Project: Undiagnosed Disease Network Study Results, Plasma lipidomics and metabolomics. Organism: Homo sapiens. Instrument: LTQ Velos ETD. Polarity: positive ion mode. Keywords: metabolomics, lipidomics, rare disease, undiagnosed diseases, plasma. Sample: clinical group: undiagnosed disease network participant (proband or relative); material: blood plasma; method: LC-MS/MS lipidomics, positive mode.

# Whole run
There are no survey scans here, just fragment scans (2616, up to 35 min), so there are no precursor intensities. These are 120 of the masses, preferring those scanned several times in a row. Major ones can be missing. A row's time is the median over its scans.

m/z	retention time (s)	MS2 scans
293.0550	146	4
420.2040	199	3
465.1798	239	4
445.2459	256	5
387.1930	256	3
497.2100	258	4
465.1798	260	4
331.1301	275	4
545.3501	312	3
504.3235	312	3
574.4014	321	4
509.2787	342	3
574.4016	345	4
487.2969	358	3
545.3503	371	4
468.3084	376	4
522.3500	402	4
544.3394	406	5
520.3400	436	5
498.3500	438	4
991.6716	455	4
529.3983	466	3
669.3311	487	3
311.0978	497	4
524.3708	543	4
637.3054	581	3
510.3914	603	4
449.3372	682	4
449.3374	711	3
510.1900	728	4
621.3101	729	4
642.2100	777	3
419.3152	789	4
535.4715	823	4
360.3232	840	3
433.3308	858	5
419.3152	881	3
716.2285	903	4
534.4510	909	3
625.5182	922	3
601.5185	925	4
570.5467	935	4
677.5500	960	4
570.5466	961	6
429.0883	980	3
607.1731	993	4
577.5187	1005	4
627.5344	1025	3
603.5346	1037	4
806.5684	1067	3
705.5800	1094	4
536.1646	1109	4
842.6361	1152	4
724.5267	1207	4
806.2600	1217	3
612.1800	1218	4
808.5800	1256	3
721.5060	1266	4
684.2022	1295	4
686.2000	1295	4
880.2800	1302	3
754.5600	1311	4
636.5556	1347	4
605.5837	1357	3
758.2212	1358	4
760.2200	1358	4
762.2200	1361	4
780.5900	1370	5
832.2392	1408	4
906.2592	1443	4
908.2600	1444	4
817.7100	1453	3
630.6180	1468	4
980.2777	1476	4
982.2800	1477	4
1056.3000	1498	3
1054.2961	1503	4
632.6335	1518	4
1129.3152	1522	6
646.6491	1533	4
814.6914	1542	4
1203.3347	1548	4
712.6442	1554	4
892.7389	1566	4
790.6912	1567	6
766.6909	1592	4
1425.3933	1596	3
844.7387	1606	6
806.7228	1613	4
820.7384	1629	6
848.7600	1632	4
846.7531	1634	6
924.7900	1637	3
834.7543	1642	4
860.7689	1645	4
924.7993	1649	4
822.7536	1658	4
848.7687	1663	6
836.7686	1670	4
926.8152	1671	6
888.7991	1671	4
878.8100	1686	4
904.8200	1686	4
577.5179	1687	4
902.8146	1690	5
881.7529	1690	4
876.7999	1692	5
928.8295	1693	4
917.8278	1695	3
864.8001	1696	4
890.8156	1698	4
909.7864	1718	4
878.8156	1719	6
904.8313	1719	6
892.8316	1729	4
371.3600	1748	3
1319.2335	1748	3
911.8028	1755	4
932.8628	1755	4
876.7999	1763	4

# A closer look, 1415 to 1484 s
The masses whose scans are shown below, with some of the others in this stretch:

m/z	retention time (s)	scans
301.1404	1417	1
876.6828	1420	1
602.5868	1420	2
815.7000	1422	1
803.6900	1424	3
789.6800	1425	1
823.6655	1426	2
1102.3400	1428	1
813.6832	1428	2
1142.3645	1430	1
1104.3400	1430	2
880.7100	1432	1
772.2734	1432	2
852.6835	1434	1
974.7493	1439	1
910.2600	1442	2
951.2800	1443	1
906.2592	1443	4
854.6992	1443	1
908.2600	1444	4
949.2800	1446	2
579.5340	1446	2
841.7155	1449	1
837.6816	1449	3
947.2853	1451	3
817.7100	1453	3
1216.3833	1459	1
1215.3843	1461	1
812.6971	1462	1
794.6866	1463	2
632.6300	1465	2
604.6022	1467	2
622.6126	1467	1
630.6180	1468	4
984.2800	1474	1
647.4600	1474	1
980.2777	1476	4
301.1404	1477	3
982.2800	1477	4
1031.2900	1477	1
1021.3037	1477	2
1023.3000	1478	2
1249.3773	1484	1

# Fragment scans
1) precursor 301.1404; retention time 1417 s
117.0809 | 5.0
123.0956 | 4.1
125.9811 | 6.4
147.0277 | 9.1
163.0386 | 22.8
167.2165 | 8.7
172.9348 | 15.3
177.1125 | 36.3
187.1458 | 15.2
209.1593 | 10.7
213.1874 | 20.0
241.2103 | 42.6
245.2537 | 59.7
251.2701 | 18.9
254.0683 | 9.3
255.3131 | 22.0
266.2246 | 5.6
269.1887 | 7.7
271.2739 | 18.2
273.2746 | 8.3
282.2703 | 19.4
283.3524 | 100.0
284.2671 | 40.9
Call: The ion is C16H22NaO4+. Another ion of the same compound would help confirm this. Some main peaks are unassigned, so the spectrum may be mixed.

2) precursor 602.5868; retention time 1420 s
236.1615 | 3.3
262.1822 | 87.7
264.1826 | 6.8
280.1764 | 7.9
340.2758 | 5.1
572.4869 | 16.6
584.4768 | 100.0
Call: The ion is C40H76NO2+. This scan alone may not settle the call. Some main peaks are unassigned, so the spectrum may be mixed.

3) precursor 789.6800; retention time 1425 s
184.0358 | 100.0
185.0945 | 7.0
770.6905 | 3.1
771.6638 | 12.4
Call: Ion formula probably C45H94N2O6P+. This scan alone may not settle the call.

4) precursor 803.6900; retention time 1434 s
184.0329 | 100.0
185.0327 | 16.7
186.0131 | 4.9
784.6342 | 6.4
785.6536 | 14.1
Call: Ion formula probably C46H94N2O6P+. What was isolated is the M+2 isotope of that ion.

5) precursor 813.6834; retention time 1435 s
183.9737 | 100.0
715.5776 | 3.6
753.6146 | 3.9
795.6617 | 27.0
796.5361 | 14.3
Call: Ion formula probably C47H94N2O6P+. This scan alone may not settle the call.

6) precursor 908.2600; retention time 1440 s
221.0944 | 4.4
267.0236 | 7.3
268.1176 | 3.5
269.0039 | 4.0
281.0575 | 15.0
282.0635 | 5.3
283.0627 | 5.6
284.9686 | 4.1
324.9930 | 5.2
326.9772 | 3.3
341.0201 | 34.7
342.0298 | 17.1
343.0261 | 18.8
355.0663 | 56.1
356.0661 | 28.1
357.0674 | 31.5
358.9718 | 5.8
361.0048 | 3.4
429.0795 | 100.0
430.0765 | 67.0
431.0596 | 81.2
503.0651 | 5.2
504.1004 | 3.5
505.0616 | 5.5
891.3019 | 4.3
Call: Likely siloxane background ion. This scan alone may not settle the call.

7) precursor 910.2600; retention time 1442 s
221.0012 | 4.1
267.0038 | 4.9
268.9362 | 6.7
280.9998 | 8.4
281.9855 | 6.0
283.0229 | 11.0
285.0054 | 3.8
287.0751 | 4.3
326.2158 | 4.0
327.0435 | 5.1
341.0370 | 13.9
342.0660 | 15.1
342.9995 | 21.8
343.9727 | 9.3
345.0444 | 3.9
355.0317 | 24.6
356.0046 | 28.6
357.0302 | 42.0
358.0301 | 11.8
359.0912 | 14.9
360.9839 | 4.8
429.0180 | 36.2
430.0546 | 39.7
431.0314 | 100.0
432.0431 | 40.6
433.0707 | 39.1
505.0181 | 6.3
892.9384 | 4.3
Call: Ion formula probably C40H48NO23+.
Fragment ions:
431.0314: C12H15O17+
430.0546: C23H12NO8+
359.0912: C22H15O5+
357.0302: C10H13O14+
355.0317: C17H9NO8+•
343.9727: C7H6NO15+
342.0660: C10H16NO12+
341.0370: C13H11NO10+•
287.0751: C12H15O8+

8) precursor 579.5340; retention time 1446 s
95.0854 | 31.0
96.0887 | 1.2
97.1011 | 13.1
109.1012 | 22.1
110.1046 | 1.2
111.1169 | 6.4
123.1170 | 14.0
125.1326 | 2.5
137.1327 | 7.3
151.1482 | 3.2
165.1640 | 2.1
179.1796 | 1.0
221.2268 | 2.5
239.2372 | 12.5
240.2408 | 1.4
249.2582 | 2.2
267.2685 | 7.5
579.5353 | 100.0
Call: Ion formula probably C37H71O4+.
Fragment ions:
579.5353: C37H71O4+ (precursor)
267.2685: C18H35O+
249.2582: C18H33+
239.2372: C16H31O+
221.2268: C16H29+
165.1640: C12H21+
151.1482: C11H19+
137.1327: C10H17+
125.1326: C9H17+
123.1170: C9H15+
111.1169: C8H15+
109.1012: C8H13+
97.1011: C7H13+
95.0854: C7H11+

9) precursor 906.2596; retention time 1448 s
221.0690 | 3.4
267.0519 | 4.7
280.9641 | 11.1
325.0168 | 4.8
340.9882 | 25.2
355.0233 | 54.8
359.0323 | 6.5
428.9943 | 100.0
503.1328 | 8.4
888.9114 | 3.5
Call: Likely siloxane background ion. This scan alone may not settle the call.

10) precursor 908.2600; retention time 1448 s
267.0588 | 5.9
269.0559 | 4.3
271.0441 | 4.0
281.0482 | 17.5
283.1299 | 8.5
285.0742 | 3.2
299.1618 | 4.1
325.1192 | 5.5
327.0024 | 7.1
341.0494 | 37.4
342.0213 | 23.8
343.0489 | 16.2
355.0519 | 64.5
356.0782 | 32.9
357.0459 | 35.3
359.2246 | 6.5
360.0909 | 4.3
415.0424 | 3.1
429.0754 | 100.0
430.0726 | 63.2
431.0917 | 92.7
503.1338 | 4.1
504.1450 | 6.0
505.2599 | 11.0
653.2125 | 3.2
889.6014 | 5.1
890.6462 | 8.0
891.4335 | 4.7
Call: Likely siloxane background ion. This scan alone may not settle the call.

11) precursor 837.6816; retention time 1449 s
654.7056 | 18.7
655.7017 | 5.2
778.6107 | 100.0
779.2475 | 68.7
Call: Tentatively the lipid SM 42:1;O2 (C47H95N2O6P, [M+Na]+).
Fragment ions:
778.6107: C44H86NNaO6P+ loss of C3H9N

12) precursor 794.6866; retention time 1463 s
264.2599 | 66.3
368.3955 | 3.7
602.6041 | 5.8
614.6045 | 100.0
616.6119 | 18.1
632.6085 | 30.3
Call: The ion is C48H92NO7+. This scan alone may not settle the call.

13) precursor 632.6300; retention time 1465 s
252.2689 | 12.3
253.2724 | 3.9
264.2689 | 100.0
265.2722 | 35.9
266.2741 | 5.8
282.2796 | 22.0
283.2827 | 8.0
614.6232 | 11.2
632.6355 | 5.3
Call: ceramide; Cer 18:1;O2/24:0; C42H83NO3; [M+H-H2O]+.
Fragment ions:
632.6355: C42H82NO2+ (precursor)
614.6232: C42H80NO+ loss of H2O
282.2796: C18H36NO+
264.2689: C18H34N+
252.2689: C17H34N+

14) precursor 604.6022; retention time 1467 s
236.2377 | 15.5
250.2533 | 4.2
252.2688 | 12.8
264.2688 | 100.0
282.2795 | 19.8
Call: Level 3: Cer 18:1;O2/22:0 | C40H79NO3 | [M+H-H2O]+.
Fragment ions:
282.2795: C18H36NO+
264.2688: C18H34N+
252.2688: C17H34N+
250.2533: C17H32N+
236.2377: C16H30N+

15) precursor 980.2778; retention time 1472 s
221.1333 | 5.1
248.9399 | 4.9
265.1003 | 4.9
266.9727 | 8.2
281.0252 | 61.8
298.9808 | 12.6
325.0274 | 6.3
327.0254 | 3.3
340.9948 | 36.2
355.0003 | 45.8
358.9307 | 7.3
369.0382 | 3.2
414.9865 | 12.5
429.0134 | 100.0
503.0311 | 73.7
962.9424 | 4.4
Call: Likely siloxane background ion. This scan alone may not settle the call.

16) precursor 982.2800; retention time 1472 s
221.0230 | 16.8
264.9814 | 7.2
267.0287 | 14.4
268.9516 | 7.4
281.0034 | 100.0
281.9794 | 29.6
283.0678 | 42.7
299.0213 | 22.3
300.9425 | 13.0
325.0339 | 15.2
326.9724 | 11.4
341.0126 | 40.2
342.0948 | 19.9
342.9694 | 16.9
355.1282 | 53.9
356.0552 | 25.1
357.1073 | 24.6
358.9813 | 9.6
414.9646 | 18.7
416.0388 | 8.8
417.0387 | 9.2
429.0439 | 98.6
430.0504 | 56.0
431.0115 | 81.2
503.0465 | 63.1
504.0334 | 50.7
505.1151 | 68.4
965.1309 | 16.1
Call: Ion formula probably C43H52NO25+. This scan alone may not settle the call.
Fragment ions:
503.0465: C22H15O14+
429.0439: C20H13O11+
342.0948: C15H18O9+•
325.0339: C17H9O7+
283.0678: C12H13NO7+•

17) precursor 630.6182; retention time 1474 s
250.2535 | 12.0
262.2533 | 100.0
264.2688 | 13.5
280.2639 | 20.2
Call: The ion is C42H80NO2+. Likely class: Fatty Acyls.
Fragment ions:
280.2639: C18H34NO+
264.2688: C18H34N+
262.2533: C18H32N+
250.2535: C17H32N+

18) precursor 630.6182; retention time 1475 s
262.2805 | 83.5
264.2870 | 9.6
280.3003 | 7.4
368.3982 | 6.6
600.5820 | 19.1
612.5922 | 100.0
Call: Ion formula probably C42H80NO2+. This scan alone may not settle the call. Some main peaks are unassigned, so the spectrum may be mixed.

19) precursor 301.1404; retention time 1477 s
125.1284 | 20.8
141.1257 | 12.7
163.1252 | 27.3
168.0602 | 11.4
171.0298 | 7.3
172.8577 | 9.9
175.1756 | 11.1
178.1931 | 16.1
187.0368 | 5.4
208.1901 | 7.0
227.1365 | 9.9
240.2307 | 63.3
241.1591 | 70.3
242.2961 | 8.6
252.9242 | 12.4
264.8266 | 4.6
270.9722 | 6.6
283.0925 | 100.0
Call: The ion is C16H22NaO4+. Another ion of the same compound would help confirm this.

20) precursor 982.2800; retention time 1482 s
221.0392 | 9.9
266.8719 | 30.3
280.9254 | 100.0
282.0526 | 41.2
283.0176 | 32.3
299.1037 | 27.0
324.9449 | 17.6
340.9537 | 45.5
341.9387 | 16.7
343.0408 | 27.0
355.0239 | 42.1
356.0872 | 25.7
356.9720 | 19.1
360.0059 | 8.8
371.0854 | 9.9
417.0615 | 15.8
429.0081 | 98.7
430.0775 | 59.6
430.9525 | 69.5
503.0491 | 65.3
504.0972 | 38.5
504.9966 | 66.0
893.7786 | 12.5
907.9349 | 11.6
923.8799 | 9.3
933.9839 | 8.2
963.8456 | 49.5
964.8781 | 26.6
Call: Ion formula probably C43H52NO25+. This scan alone may not settle the call.
Fragment ions:
504.0972: C19H22NO15+
430.0775: C20H16NO10+
417.0615: C23H13O8+
283.0176: C7H9NO11+•
282.0526: C16H10O5+•

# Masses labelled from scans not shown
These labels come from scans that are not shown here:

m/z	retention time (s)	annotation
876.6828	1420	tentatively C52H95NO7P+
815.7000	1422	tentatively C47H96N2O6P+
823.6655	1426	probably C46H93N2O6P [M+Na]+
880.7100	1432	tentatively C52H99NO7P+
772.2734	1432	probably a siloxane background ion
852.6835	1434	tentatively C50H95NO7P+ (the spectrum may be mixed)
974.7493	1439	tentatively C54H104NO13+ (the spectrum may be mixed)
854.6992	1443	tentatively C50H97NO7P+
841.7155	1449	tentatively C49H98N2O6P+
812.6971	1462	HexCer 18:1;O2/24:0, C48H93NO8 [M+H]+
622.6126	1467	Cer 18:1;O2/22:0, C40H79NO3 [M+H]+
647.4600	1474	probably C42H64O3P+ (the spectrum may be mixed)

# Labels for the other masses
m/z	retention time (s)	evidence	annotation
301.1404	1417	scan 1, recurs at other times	probably C16H22NaO4+ (the spectrum may be mixed) (perhaps background, or a peak's tail)
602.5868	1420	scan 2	probably C40H76NO2+ (the spectrum may be mixed)
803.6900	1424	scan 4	perhaps an isotope peak of C46H94N2O6P+
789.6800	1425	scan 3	tentatively C45H94N2O6P+
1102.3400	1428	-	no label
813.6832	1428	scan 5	tentatively C47H94N2O6P+
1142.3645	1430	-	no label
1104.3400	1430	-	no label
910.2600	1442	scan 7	tentatively C40H48NO23+
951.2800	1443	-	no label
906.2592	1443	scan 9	probably a siloxane background ion
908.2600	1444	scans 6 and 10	probably a siloxane background ion
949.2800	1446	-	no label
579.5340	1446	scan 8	tentatively C37H71O4+
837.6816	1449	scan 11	tentatively SM 42:1;O2, C47H95N2O6P [M+Na]+
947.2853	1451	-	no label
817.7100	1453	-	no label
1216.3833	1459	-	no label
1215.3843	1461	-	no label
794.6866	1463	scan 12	probably C48H92NO7+
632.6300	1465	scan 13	Cer 18:1;O2/24:0, C42H83NO3 [M+H-H2O]+
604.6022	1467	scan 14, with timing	probably [M+H-H2O]+ of the molecule that gives 622.6126 (Cer 18:1;O2/22:0)
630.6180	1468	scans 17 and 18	C42H80NO2+
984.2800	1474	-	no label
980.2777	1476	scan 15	probably a siloxane background ion
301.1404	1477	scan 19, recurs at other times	probably C16H22NaO4+ (perhaps background, or a peak's tail)
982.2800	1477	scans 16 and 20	tentatively C43H52NO25+
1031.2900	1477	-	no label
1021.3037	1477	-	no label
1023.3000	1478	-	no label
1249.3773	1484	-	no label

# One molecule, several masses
- At 1467 s, 2 masses probably come from one molecule, Cer 18:1;O2/22:0 (C40H79NO3): 622.6126 [M+H]+ and 604.6022 [M+H-H2O]+.